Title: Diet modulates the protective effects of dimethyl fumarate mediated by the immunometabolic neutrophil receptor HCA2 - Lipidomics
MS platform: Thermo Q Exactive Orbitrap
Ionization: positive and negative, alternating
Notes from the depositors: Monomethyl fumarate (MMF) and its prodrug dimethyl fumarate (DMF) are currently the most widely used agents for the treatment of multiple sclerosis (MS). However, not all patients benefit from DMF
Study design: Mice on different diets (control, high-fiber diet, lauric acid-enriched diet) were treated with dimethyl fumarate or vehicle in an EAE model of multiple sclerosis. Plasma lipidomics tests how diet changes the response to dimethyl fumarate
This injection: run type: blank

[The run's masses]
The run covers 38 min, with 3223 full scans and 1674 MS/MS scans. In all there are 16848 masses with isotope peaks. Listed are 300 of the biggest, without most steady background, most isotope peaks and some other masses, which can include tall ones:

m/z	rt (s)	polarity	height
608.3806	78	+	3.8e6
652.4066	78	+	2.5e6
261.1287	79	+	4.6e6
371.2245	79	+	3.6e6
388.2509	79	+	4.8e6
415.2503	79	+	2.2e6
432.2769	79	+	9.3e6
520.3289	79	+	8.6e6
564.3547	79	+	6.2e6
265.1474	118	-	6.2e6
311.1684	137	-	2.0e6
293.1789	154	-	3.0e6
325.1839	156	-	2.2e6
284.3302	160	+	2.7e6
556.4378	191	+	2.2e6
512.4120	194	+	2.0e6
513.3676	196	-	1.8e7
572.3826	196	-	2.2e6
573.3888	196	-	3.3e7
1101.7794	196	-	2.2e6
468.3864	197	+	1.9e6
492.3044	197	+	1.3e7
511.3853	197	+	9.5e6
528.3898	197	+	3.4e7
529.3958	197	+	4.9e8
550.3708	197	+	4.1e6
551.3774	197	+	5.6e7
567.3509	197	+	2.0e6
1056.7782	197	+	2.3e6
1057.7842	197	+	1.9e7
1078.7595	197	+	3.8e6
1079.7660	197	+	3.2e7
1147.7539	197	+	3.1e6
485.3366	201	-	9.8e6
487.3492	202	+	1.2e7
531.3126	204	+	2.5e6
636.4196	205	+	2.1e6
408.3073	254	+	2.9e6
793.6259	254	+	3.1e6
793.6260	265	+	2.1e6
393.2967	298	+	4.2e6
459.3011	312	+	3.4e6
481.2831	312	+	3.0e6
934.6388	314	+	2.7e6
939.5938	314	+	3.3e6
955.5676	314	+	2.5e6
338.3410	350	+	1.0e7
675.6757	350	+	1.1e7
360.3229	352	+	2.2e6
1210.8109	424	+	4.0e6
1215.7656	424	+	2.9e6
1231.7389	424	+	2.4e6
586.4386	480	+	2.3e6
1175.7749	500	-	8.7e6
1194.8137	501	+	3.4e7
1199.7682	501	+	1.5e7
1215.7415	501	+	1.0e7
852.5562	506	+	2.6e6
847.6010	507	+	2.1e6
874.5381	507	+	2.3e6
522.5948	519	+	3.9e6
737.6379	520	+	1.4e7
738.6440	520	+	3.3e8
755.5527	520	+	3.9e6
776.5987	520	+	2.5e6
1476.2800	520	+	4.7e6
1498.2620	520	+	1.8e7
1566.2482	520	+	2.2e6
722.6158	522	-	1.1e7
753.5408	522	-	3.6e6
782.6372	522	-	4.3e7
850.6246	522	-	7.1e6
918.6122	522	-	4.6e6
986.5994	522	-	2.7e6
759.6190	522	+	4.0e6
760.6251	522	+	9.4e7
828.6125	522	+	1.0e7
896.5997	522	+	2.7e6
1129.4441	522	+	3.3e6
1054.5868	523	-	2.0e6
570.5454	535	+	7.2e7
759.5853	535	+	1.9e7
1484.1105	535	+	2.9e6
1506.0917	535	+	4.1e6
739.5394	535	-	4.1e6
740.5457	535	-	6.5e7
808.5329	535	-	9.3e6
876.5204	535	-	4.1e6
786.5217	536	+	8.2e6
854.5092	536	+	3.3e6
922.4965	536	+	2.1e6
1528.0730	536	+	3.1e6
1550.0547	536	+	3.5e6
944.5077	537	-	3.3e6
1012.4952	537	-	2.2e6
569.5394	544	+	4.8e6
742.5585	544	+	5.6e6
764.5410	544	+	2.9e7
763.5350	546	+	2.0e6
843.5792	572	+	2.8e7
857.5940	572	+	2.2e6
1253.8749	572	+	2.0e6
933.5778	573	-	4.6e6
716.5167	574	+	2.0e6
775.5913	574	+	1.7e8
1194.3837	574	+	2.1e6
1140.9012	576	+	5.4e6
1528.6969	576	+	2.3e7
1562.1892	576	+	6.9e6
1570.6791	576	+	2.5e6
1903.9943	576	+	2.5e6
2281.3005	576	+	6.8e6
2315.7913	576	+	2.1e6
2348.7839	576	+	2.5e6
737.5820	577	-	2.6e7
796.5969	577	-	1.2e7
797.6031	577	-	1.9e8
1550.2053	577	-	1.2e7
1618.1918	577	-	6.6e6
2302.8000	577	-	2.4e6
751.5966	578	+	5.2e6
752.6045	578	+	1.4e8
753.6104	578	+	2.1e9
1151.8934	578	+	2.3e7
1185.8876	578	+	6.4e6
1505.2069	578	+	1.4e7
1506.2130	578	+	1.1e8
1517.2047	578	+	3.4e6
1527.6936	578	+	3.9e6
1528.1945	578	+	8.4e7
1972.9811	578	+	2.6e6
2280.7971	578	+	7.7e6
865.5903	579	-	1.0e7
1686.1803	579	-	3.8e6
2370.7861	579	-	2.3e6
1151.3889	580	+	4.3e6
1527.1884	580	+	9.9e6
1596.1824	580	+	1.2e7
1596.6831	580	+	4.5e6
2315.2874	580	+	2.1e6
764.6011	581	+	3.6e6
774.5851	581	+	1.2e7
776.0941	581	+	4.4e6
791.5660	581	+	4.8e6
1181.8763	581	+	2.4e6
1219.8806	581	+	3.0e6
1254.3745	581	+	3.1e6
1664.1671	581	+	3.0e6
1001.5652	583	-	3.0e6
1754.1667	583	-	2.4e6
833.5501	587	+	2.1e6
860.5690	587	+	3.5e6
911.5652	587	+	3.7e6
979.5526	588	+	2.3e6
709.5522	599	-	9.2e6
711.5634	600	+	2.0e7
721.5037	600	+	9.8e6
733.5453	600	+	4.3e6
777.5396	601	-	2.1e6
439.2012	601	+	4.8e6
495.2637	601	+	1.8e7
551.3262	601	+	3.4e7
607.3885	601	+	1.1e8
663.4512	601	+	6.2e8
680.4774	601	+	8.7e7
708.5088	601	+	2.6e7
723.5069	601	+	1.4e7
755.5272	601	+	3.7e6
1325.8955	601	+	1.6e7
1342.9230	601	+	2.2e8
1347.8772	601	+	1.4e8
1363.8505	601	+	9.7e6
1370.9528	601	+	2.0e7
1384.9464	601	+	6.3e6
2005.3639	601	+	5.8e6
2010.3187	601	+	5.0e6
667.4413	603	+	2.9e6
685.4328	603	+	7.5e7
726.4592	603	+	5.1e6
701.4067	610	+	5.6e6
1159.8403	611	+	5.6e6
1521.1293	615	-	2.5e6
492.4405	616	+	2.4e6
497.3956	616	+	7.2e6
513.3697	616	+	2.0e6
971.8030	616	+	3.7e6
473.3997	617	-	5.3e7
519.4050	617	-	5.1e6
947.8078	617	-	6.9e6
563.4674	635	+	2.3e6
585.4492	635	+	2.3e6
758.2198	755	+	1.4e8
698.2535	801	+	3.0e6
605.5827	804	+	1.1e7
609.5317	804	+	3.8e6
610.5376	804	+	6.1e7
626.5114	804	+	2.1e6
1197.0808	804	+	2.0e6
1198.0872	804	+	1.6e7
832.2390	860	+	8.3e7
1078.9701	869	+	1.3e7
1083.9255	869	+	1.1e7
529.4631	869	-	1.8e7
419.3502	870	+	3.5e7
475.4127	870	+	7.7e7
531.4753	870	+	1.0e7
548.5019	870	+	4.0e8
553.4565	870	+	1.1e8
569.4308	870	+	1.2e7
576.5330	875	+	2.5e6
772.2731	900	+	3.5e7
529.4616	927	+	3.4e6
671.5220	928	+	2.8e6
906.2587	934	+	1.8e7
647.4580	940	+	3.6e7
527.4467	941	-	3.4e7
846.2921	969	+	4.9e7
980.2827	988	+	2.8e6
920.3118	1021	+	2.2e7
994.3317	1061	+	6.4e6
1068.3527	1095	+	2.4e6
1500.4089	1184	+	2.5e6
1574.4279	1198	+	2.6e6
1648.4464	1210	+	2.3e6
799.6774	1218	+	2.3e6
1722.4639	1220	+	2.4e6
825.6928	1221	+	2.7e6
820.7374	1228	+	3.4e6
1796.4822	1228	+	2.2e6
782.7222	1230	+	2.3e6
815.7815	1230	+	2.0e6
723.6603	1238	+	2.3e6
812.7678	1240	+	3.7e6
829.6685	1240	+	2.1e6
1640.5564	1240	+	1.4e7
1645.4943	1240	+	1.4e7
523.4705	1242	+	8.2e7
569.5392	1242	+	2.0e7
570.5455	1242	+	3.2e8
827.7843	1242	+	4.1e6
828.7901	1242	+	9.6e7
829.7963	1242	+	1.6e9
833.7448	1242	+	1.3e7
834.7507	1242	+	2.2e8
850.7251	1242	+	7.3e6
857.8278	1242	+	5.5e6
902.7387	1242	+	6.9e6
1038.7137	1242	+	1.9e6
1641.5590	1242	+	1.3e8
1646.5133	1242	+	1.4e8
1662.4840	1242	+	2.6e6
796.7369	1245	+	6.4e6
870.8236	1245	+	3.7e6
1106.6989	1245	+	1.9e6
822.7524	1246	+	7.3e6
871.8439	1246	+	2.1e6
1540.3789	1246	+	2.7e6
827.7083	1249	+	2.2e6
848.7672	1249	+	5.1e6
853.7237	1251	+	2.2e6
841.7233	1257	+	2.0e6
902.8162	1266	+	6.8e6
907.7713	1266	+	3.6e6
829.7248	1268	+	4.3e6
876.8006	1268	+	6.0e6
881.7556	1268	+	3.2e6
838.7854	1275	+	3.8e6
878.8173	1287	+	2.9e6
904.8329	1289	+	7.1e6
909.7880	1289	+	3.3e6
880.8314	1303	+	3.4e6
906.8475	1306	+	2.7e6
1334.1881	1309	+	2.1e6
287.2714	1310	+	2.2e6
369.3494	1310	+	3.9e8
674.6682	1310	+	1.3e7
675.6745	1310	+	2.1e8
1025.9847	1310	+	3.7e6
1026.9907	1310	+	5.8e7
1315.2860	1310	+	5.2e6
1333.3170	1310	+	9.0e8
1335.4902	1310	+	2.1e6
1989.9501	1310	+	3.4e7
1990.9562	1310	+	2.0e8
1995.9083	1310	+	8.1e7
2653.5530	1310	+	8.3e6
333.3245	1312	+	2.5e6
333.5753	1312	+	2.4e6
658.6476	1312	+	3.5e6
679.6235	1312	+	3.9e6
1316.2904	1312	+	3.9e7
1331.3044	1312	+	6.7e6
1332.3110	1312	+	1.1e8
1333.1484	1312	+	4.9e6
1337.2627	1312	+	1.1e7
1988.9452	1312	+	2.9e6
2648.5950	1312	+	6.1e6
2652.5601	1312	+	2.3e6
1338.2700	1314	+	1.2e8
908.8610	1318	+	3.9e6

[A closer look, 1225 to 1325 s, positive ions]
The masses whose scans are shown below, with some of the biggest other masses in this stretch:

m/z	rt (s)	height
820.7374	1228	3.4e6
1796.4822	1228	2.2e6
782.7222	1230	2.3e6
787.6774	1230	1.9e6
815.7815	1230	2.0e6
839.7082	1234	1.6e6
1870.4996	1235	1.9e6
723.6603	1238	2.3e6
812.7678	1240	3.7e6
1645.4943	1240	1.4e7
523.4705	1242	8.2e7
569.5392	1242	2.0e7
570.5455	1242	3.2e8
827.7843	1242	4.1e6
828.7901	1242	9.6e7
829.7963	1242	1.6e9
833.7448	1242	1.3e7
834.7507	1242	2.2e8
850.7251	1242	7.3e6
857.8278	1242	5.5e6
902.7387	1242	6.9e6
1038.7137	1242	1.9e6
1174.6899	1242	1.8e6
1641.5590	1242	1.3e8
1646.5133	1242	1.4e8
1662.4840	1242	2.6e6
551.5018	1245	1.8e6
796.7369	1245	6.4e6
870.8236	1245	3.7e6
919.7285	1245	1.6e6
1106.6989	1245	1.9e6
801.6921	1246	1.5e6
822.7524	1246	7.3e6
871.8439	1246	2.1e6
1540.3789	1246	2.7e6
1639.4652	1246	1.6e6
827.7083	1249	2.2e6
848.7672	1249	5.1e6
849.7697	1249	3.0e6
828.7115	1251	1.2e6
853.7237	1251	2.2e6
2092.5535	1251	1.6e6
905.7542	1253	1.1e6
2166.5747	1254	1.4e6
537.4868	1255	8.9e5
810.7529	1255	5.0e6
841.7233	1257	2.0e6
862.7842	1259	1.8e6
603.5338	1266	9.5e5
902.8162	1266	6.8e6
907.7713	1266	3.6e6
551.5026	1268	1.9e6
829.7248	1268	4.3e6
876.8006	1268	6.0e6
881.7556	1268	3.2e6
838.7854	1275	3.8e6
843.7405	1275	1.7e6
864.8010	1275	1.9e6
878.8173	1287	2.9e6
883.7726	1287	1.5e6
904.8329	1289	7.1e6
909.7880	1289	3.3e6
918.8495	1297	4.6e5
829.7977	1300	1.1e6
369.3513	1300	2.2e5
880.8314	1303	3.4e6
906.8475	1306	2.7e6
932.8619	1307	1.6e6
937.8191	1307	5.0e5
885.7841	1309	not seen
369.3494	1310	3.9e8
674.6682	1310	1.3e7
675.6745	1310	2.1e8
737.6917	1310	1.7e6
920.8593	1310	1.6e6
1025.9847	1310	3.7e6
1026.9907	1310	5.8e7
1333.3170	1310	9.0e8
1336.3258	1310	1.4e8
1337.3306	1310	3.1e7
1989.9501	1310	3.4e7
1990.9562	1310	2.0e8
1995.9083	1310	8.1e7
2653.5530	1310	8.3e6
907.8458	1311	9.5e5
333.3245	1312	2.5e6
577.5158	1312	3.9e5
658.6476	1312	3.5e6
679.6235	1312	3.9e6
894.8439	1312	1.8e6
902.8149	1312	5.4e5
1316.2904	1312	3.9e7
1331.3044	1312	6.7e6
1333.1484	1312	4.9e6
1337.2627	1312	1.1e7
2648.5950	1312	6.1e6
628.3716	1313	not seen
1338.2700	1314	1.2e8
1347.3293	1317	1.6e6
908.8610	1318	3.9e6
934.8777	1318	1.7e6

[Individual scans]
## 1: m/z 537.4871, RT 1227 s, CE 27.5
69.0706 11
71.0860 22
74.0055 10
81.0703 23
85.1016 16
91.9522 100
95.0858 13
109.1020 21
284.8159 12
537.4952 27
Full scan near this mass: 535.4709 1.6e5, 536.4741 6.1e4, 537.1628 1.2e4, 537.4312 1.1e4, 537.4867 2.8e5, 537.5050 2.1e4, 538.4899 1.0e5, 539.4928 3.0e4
Not annotated.

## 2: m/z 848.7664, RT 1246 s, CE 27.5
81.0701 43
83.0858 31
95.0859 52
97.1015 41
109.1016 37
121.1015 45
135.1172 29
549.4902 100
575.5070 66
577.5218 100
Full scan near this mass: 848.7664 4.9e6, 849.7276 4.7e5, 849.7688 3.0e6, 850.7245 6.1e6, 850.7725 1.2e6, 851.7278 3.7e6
[M+NH4]+ of TG 50:2, C53H98O6 (rule-based lipid annotation). Sum composition; the individual chains are not resolved.
Peak formulas, by exact mass: 81.0701 = C6H9+; 83.0858 = C6H11+; 95.0859 = C7H11+; 97.1015 = C7H13+; 109.1016 = C8H13+; 121.1015 = C9H13+; 135.1172 = C10H15+; 549.4902 = C35H65O4+; 575.5070 = C37H67O4+; 577.5218 = C37H69O4+

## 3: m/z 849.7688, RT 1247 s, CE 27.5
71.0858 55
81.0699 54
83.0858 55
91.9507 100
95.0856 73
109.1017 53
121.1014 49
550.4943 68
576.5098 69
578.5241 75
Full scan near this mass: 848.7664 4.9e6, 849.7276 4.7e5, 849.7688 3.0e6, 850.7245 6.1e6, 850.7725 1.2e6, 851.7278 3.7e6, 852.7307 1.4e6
Ion formula C53H102NO6+; adduct and structure open. Class: Glycerolipids. What was isolated is the M+1 isotope of that ion.

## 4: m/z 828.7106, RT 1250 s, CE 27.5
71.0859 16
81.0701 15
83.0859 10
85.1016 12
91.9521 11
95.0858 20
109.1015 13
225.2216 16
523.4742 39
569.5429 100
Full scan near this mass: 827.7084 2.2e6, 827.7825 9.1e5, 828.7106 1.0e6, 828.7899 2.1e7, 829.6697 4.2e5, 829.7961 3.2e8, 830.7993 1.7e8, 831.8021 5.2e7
Best ion formula, uncertain: C51H96NaO6+. Class: Glycerolipids. What was isolated is the M+1 isotope of that ion. The spectrum may be mixed.

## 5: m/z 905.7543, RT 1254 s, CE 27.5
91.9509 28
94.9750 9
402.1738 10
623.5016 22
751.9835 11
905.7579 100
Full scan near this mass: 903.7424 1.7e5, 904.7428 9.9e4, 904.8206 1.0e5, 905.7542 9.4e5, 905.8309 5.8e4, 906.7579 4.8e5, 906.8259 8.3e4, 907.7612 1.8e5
Best ion formula, uncertain: C59H101O6+. A better scan would help confirm this.

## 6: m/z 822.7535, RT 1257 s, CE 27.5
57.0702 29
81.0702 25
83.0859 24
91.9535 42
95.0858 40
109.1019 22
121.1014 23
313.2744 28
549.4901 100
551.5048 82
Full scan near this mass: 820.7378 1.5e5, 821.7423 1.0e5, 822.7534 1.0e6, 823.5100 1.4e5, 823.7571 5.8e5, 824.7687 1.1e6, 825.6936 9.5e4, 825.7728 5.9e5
triacylglycerol; TG 48:1; C51H96O6; [M+NH4]+.
Peak formulas, by exact mass: 57.0702 = C4H9+; 81.0702 = C6H9+; 83.0859 = C6H11+; 95.0858 = C7H11+; 109.1019 = C8H13+; 121.1014 = C9H13+; 313.2744 = C19H37O3+; 549.4901 = C35H65O4+; 551.5048 = C35H67O4+

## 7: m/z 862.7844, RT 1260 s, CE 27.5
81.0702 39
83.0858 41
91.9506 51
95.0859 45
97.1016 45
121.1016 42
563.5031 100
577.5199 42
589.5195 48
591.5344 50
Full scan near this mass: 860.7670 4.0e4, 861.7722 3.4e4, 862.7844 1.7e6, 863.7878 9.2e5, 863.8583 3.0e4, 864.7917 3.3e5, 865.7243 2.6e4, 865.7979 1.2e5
triacylglycerol; TG 51:2; C54H100O6; [M+NH4]+.
Peak formulas, by exact mass: 81.0702 = C6H9+; 83.0858 = C6H11+; 95.0859 = C7H11+; 97.1016 = C7H13+; 121.1016 = C9H13+; 563.5031 = C36H67O4+; 577.5199 = C37H69O4+; 589.5195 = C38H69O4+; 591.5344 = C38H71O4+

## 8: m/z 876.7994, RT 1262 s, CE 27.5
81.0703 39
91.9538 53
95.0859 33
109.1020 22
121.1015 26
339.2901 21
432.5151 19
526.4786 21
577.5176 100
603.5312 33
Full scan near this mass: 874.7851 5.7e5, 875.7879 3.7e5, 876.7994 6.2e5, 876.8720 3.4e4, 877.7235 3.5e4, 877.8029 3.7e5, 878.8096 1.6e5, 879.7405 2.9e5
triacylglycerol; TG 52:2; C55H102O6; [M+NH4]+.
Peak formulas, by exact mass: 81.0703 = C6H9+; 95.0859 = C7H11+; 109.1020 = C8H13+; 121.1015 = C9H13+; 339.2901 = C21H39O3+; 577.5176 = C37H69O4+

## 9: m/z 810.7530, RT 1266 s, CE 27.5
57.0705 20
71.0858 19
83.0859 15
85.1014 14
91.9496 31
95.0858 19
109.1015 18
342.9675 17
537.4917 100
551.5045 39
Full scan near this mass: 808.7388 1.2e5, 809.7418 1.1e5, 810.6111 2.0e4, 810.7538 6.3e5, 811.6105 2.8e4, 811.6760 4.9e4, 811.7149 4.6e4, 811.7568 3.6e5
Lipid: TG 47:0 (C50H96O6, [M+NH4]+). Sum composition; the individual chains are not resolved.
Peak formulas, by exact mass: 57.0705 = C4H9+; 71.0858 = C5H11+; 83.0859 = C6H11+; 85.1014 = C6H13+; 95.0858 = C7H11+; 109.1015 = C8H13+; 537.4917 = C34H65O4+; 551.5045 = C35H67O4+

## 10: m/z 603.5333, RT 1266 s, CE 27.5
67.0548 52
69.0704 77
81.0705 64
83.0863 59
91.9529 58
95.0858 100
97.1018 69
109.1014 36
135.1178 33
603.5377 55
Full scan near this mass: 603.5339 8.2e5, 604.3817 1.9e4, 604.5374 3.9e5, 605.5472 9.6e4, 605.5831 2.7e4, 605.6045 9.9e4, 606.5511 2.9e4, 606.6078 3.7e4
C39H71O4+; most likely C39H72O5 as [M+H-H2O]+. No structure assigned. Class: Glycerolipids.
Peak formulas, by exact mass: 67.0548 = C5H7+; 69.0704 = C5H9+; 81.0705 = C6H9+; 83.0863 = C6H11+; 95.0858 = C7H11+; 97.1018 = C7H13+; 109.1014 = C8H13+; 135.1178 = C10H15+; 603.5377 = precursor

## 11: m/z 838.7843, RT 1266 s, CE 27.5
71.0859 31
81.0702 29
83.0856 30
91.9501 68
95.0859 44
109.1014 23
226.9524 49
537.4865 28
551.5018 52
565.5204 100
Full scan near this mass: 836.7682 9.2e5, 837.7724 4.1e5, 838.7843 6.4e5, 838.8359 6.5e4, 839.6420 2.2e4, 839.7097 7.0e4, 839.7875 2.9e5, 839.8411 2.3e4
Lipid: TG 49:0 (C52H100O6, [M+NH4]+). Sum composition; the individual chains are not resolved.
Peak formulas, by exact mass: 71.0859 = C5H11+; 81.0702 = C6H9+; 83.0856 = C6H11+; 95.0859 = C7H11+; 109.1014 = C8H13+; 537.4865 = C34H65O4+; 551.5018 = C35H67O4+; 565.5204 = C36H69O4+

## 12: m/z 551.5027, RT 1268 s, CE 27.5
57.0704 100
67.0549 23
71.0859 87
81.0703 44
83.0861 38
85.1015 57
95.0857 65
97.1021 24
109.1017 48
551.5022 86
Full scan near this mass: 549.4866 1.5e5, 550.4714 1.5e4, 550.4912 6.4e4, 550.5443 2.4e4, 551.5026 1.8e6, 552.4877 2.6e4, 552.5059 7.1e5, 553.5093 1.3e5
Ion formula C35H67O4+; adduct and structure open. Class: Glycerolipids.
Peak formulas, by exact mass: 57.0704 = C4H9+; 67.0549 = C5H7+; 71.0859 = C5H11+; 81.0703 = C6H9+; 83.0861 = C6H11+; 85.1015 = C6H13+; 95.0857 = C7H11+; 97.1021 = C7H13+; 109.1017 = C8H13+; 551.5022 = precursor

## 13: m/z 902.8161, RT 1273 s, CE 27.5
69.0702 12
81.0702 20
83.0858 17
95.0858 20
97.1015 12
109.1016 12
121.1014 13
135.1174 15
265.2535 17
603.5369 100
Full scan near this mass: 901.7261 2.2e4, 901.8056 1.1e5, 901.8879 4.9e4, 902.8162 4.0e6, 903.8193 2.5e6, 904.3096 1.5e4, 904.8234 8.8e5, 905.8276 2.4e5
Lipid: TG 54:3 (C57H104O6, [M+NH4]+).
Peak formulas, by exact mass: 69.0702 = C5H9+; 81.0702 = C6H9+; 83.0858 = C6H11+; 95.0858 = C7H11+; 97.1015 = C7H13+; 109.1016 = C8H13+; 121.1014 = C9H13+; 135.1174 = C10H15+; 265.2535 = C18H33O+; 603.5369 = C39H71O4+

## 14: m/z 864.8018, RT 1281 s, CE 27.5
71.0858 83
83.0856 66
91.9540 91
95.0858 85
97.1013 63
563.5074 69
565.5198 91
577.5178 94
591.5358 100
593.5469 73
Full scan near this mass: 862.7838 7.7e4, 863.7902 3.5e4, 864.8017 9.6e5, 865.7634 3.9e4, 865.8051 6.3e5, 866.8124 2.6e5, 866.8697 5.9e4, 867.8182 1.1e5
[M+NH4]+ of TG 51:1, C54H102O6 (rule-based lipid annotation).
Peak formulas, by exact mass: 71.0858 = C5H11+; 83.0856 = C6H11+; 95.0858 = C7H11+; 97.1013 = C7H13+; 563.5074 = C36H67O4+; 565.5198 = C36H69O4+; 577.5178 = C37H69O4+; 591.5358 = C38H71O4+

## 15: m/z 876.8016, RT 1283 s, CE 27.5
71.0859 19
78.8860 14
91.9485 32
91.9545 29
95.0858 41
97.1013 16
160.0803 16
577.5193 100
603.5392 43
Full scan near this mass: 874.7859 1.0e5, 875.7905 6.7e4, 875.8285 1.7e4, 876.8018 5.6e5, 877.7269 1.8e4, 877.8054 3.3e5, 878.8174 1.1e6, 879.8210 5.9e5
triacylglycerol; TG 52:2; C55H102O6; [M+NH4]+. Only the total of carbons and double bonds is known.
Peak formulas, by exact mass: 71.0859 = C5H11+; 95.0858 = C7H11+; 97.1013 = C7H13+; 577.5193 = C37H69O4+; 603.5392 = C39H71O4+

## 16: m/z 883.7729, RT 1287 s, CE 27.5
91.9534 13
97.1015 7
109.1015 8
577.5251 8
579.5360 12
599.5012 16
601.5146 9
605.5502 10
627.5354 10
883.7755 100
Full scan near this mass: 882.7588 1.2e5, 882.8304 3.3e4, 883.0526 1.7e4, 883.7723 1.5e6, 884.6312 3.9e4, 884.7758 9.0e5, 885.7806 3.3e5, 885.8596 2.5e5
C55H104NaO6+; most likely C55H104O6 as [M+Na]+. No structure assigned. Class: Glycerolipids.
Peak formulas, by exact mass: 97.1015 = C7H13+; 109.1015 = C8H13+; 577.5251 = C37H69O4+; 599.5012 = C37H68NaO4+; 601.5146 = C37H70NaO4+; 627.5354 = C39H72NaO4+; 883.7755 = precursor

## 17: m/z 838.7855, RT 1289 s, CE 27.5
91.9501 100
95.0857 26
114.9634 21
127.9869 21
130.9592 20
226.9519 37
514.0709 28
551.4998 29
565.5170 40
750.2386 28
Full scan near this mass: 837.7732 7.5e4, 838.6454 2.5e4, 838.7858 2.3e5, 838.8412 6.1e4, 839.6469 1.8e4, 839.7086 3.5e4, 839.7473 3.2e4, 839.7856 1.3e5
triacylglycerol; TG 49:0; C52H100O6; [M+NH4]+. Sum composition; the individual chains are not resolved.
Peak formulas, by exact mass: 95.0857 = C7H11+; 565.5170 = C36H69O4+

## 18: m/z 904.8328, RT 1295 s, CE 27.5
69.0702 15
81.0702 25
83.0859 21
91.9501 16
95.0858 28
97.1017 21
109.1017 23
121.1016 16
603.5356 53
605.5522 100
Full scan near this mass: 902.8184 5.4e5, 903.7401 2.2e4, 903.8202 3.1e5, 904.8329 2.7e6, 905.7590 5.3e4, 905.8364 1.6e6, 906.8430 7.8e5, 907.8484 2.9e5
Level 3: TG 54:2 | C57H106O6 | [M+NH4]+.
Peak formulas, by exact mass: 69.0702 = C5H9+; 81.0702 = C6H9+; 83.0859 = C6H11+; 95.0858 = C7H11+; 97.1017 = C7H13+; 109.1017 = C8H13+; 121.1016 = C9H13+; 603.5356 = C39H71O4+; 605.5522 = C39H73O4+

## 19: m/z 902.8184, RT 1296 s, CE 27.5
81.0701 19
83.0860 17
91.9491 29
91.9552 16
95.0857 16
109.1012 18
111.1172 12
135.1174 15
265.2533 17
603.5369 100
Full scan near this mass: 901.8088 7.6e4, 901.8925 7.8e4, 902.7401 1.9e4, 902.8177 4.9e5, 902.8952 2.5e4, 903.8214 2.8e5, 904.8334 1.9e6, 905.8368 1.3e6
triacylglycerol; TG 54:3; C57H104O6; [M+NH4]+.
Peak formulas, by exact mass: 81.0701 = C6H9+; 83.0860 = C6H11+; 95.0857 = C7H11+; 109.1012 = C8H13+; 111.1172 = C8H15+; 135.1174 = C10H15+; 265.2533 = C18H33O+; 603.5369 = C39H71O4+

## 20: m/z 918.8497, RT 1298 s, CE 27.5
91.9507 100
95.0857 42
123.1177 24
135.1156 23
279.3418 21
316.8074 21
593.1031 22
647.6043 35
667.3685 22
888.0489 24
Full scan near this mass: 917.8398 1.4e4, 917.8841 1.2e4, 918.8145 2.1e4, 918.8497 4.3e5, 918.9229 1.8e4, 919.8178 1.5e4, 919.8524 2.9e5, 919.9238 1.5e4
Best ion formula, uncertain: C58H112NO6+. Much of the strong signal is not assigned to this ion.

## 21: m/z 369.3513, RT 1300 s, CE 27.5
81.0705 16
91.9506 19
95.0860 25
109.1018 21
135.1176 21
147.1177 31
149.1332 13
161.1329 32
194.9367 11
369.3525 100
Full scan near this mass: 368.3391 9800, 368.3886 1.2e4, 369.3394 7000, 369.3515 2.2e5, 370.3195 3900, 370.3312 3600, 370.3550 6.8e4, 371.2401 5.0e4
Ion formula C27H45+; adduct and structure open. Class: Steroids and steroid derivatives.
Peak formulas, by exact mass: 81.0705 = C6H9+; 95.0860 = C7H11+; 109.1018 = C8H13+; 135.1176 = C10H15+; 147.1177 = C11H15+; 149.1332 = C11H17+; 161.1329 = C12H17+; 369.3525 = precursor
Ranked candidates: Cholestan-3-One, CC(C)CCCC(C)C1CCC2C3CCC4CC(=O)CCC4(C)C3CCC12C as [M+H-H2O]+: 0.14; 5-beta-cholestan-3-beta,6-beta-diol, CC(C)CCCC(C)C1CCC2C3CC(O)C4CC(O)CCC4(C)C3CCC12C as [M+H-2H2O]+: 0.05; CC(C)CCCC(C)C1CCC2C3CCC4CC(O)CC(O)C4(C)C3CCC12C as [M+H-2H2O]+: 0.05; 5alpha-Hydroxycholesterol, CC(C)CCCC(C)C1CCC2C3CCC4(O)CC(O)CCC4(C)C3CCC12C as [M+H-2H2O]+: 0.03; 5beta-cholestane-3alpha,7alpha-diol, CC(C)CCCC(C)C1CCC2C3C(O)CC4CC(O)CCC4(C)C3CCC12C as [M+H-2H2O]+: 0.03; other: 0.70

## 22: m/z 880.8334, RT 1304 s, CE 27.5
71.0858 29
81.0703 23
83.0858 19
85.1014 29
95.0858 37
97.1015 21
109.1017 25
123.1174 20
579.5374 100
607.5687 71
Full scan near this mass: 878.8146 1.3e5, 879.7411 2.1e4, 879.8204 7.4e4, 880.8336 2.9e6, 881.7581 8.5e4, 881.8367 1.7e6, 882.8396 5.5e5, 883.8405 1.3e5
[M+NH4]+ of TG 52:0, C55H106O6 (rule-based lipid annotation). Sum composition; the individual chains are not resolved.
Peak formulas, by exact mass: 71.0858 = C5H11+; 81.0703 = C6H9+; 83.0858 = C6H11+; 85.1014 = C6H13+; 95.0858 = C7H11+; 97.1015 = C7H13+; 109.1017 = C8H13+; 123.1174 = C9H15+; 579.5374 = C37H71O4+; 607.5687 = C39H75O4+

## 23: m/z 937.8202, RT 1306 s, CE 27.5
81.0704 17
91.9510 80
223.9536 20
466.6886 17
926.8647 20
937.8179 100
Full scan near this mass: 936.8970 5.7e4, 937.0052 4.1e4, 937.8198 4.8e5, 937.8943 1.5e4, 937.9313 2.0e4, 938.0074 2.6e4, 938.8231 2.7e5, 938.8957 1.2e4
Best ion formula, uncertain: C61H109O6+. A better scan would help confirm this. Much of the strong signal is not assigned to this ion.

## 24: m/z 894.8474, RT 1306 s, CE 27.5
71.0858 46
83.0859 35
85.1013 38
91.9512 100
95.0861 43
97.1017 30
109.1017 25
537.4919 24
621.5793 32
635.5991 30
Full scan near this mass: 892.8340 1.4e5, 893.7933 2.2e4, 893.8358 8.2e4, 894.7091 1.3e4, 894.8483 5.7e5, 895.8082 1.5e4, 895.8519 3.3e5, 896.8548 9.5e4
triacylglycerol; TG 53:0; C56H108O6; [M+NH4]+.
Peak formulas, by exact mass: 71.0858 = C5H11+; 83.0859 = C6H11+; 85.1013 = C6H13+; 95.0861 = C7H11+; 97.1017 = C7H13+; 109.1017 = C8H13+; 537.4919 = C34H65O4+; 621.5793 = C40H77O4+; 635.5991 = C41H79O4+

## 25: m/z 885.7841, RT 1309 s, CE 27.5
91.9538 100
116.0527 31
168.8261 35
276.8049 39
Ion formula C55H106NaO6+; adduct and structure open. Another ion of the same compound would help confirm this. Much of the strong signal is not assigned to this ion.

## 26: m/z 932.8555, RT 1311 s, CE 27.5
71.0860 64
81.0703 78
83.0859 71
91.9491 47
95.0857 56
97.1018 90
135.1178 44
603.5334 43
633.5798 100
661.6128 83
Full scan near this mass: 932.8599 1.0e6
Best ion formula, uncertain: C59H114NO6+.
Peak formulas, by exact mass: 71.0860 = C5H11+; 81.0703 = C6H9+; 83.0859 = C6H11+; 95.0857 = C7H11+; 97.1018 = C7H13+; 135.1178 = C10H15+; 603.5334 = C39H71O4+; 633.5798 = C41H77O4+; 661.6128 = C43H81O4+

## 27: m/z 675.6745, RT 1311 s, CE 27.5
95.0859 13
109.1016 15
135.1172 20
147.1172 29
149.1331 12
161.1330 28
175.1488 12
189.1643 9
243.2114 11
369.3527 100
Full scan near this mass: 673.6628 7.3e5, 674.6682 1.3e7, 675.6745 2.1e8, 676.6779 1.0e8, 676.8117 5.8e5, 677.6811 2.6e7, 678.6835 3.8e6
Candidate ion formulas, none certain: C49H87+, score 0.39.

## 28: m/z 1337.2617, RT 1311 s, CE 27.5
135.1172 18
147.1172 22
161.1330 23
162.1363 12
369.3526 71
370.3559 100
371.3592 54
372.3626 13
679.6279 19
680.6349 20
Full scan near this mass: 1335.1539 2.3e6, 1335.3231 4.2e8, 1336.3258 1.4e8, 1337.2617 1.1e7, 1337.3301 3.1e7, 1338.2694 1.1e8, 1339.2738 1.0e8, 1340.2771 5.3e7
No confident match or formula. The spectrum may be mixed.

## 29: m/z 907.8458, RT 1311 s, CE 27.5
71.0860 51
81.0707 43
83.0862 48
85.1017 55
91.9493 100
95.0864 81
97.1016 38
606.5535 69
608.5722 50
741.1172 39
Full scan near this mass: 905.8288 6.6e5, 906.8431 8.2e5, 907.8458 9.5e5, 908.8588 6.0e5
Best ion formula, uncertain: C57H112NO6+. Class: Glycerolipids. What was isolated is the M+1 isotope of that ion.

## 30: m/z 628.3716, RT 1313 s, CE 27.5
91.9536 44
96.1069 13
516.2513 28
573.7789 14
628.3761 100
Best ion formula, uncertain: C38H50N3O5+.

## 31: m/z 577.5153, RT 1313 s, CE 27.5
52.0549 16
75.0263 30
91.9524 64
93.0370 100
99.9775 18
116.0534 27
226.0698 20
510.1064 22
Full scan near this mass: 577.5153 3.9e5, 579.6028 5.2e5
Best ion formula, uncertain: C37H69O4+. A better scan would help confirm this. Much of the strong signal is not assigned to this ion.

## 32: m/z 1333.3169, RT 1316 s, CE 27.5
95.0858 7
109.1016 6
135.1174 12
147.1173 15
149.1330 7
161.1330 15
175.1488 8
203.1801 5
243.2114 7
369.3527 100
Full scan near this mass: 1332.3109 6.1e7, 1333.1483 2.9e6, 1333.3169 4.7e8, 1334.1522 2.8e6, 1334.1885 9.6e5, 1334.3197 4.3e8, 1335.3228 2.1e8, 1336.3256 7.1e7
Unknown.

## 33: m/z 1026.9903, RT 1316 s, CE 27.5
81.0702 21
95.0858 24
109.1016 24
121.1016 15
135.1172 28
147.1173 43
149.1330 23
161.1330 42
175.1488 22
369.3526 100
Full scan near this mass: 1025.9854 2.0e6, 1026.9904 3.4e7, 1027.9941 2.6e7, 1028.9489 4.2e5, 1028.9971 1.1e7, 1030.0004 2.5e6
No annotation.

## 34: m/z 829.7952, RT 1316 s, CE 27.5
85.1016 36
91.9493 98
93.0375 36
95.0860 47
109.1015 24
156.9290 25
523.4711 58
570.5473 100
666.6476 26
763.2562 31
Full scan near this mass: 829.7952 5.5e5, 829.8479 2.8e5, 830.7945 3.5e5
Unknown.

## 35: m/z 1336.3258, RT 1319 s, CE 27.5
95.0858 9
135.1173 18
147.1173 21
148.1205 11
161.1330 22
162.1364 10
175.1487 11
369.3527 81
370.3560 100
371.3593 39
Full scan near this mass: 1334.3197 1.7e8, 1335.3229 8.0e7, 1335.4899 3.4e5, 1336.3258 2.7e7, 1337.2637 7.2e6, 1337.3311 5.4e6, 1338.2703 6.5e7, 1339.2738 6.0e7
No confident match or formula.

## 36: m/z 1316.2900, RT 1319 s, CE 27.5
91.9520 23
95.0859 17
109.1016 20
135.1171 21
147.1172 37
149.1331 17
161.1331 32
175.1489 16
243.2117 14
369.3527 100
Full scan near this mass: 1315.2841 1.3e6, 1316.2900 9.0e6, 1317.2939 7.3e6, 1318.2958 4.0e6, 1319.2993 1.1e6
Unassigned.

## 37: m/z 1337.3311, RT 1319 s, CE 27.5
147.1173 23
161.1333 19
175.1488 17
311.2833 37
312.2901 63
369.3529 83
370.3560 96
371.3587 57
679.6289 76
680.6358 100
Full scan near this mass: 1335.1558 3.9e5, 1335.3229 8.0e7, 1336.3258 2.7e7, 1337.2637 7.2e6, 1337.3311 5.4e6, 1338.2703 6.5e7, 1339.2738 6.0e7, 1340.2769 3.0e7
Unknown. The spectrum may be mixed.

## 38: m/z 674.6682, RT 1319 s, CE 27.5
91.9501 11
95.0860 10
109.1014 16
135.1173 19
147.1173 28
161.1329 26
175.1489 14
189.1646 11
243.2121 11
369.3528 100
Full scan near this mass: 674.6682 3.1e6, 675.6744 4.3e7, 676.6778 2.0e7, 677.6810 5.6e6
No annotation.

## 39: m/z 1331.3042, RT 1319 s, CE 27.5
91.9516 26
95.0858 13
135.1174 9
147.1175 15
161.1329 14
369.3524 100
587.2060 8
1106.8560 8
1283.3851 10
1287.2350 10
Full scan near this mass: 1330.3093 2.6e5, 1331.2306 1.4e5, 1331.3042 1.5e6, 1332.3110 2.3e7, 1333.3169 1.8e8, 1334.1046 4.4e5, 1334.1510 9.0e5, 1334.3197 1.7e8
No confident match or formula.

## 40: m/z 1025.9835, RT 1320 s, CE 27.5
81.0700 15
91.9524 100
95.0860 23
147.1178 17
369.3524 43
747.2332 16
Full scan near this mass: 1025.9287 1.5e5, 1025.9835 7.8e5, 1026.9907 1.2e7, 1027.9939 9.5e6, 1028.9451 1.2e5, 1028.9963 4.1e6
Unknown.

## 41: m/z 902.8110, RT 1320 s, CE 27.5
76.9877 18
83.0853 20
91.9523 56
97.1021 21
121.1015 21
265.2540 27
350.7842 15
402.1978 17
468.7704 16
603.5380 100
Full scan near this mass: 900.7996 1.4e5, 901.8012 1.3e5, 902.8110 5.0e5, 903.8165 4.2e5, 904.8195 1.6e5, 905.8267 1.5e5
Best ion formula, uncertain: C57H108NO6+.
Peak formulas, by exact mass: 83.0853 = C6H11+; 97.1021 = C7H13+; 121.1015 = C9H13+; 265.2540 = C18H33O+; 603.5380 = C39H71O4+

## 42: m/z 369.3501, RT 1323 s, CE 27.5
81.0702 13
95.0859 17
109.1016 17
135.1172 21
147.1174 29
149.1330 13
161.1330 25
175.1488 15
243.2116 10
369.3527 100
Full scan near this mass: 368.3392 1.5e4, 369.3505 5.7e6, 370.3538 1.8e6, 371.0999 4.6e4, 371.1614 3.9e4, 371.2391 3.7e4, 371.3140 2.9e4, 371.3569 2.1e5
Ion formula C27H45+; adduct and structure open. Class: Steroids and steroid derivatives.
Peak formulas, by exact mass: 81.0702 = C6H9+; 95.0859 = C7H11+; 109.1016 = C8H13+; 135.1172 = C10H15+; 147.1174 = C11H15+; 149.1330 = C11H17+; 161.1330 = C12H17+; 175.1488 = C13H19+; 243.2116 = C18H27+; 369.3527 = precursor

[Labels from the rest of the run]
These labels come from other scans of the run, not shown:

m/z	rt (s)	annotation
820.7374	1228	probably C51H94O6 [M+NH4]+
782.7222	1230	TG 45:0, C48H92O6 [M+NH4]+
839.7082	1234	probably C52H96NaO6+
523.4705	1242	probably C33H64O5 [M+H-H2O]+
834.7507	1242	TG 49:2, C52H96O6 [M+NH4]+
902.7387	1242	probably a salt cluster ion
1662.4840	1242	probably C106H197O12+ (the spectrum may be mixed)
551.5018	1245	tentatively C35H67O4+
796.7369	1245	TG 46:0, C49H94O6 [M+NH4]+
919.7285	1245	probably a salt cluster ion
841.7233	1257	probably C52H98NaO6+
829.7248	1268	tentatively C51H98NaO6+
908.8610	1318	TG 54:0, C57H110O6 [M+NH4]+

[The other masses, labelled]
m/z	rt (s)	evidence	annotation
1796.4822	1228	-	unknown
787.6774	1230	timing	probably [M+Na]+ of the molecule that gives 782.7222 (TG 45:0)
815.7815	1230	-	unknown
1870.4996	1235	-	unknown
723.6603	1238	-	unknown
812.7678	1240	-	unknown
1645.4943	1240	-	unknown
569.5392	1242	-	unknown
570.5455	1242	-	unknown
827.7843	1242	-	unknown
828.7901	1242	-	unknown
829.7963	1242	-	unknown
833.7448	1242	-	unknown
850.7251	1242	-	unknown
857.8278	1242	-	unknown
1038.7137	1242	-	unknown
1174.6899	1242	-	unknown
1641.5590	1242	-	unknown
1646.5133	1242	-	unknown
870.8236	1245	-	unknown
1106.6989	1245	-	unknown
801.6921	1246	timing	probably [M+Na]+ of the molecule that gives 796.7369 (TG 46:0)
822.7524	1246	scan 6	TG 48:1, C51H96O6 [M+NH4]+
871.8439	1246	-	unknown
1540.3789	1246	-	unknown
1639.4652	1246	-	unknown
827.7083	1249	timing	probably [M+Na]+ of the molecule that gives 822.7524 (TG 48:1)
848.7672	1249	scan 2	TG 50:2, C53H98O6 [M+NH4]+
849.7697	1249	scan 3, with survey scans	probably an isotope peak of 848.7672
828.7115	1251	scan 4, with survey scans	probably an isotope peak of 827.7083
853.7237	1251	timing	probably [M+Na]+ of the molecule that gives 848.7672 (TG 50:2)
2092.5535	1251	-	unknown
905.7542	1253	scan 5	tentatively C59H101O6+
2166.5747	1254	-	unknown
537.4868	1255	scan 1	unknown
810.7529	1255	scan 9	TG 47:0, C50H96O6 [M+NH4]+
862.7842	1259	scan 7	TG 51:2, C54H100O6 [M+NH4]+
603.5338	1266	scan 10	probably C39H72O5 [M+H-H2O]+
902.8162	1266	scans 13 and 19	TG 54:3, C57H104O6 [M+NH4]+
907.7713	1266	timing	probably [M+Na]+ of the molecule that gives 902.8162 (TG 54:3)
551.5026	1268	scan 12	C35H67O4+
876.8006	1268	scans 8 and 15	TG 52:2, C55H102O6 [M+NH4]+
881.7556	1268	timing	probably [M+Na]+ of the molecule that gives 876.8006 (TG 52:2)
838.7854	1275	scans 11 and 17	TG 49:0, C52H100O6 [M+NH4]+
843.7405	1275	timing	probably [M+Na]+ of the molecule that gives 838.7854 (TG 49:0)
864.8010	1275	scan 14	TG 51:1, C54H102O6 [M+NH4]+
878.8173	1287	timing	probably [M+NH4]+ of the molecule that gives 883.7726 (C55H104O6)
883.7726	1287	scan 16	probably C55H104O6 [M+Na]+
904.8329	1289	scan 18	TG 54:2, C57H106O6 [M+NH4]+
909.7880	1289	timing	probably [M+Na]+ of the molecule that gives 904.8329 (TG 54:2)
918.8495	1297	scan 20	tentatively C58H112NO6+ (the spectrum may be mixed)
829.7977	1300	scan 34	unknown
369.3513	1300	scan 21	C27H45+
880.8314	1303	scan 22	TG 52:0, C55H106O6 [M+NH4]+
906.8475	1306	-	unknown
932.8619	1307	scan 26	tentatively C59H114NO6+
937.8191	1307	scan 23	tentatively C61H109O6+ (the spectrum may be mixed)
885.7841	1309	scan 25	probably C55H106NaO6+ (the spectrum may be mixed) (not in the survey scan, so doubtful)
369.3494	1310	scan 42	C27H45+
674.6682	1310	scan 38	unknown
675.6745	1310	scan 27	unknown
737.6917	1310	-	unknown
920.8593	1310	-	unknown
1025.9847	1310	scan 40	unknown
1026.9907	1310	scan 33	unknown
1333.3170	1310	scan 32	unknown
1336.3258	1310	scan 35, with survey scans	probably an isotope peak of 1333.3170
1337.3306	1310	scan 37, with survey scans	probably an isotope peak of 1333.3170
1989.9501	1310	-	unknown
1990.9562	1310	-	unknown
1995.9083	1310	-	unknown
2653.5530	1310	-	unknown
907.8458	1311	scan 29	perhaps an isotope peak of C57H112NO6+
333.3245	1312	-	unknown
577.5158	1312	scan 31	tentatively C37H69O4+ (the spectrum may be mixed)
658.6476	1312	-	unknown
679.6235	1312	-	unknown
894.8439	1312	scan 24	TG 53:0, C56H108O6 [M+NH4]+
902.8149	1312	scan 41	tentatively C57H108NO6+
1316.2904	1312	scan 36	unknown
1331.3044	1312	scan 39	unknown
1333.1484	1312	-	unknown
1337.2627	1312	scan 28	unknown
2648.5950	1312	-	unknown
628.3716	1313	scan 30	tentatively C38H50N3O5+ (not in the survey scan, so doubtful)
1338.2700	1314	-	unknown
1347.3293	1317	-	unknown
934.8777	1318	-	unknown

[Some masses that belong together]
- At 1230 s, 2 masses probably come from one molecule, TG 45:0 (C48H92O6): 782.7222 [M+NH4]+ and 787.6774 [M+Na]+.
- At 1245 s, 2 masses probably come from one molecule, TG 46:0 (C49H94O6): 796.7369 [M+NH4]+ and 801.6921 [M+Na]+.
- At 1246 s, 2 masses probably come from one molecule, TG 48:1 (C51H96O6): 822.7524 [M+NH4]+ and 827.7083 [M+Na]+.
- At 1249 s, 2 masses probably come from one molecule, TG 50:2 (C53H98O6): 848.7672 [M+NH4]+ and 853.7237 [M+Na]+.
- At 1266 s, 2 masses probably come from one molecule, TG 54:3 (C57H104O6): 902.8162 [M+NH4]+ and 907.7713 [M+Na]+.
- At 1268 s, 2 masses probably come from one molecule, TG 52:2 (C55H102O6): 876.8006 [M+NH4]+ and 881.7556 [M+Na]+.
- At 1275 s, 2 masses probably come from one molecule, TG 49:0 (C52H100O6): 838.7854 [M+NH4]+ and 843.7405 [M+Na]+.
- At 1287 s, 2 masses probably come from one molecule, C55H104O6: 883.7726 [M+Na]+ and 878.8173 [M+NH4]+.
- At 1289 s, 2 masses probably come from one molecule, TG 54:2 (C57H106O6): 904.8329 [M+NH4]+ and 909.7880 [M+Na]+.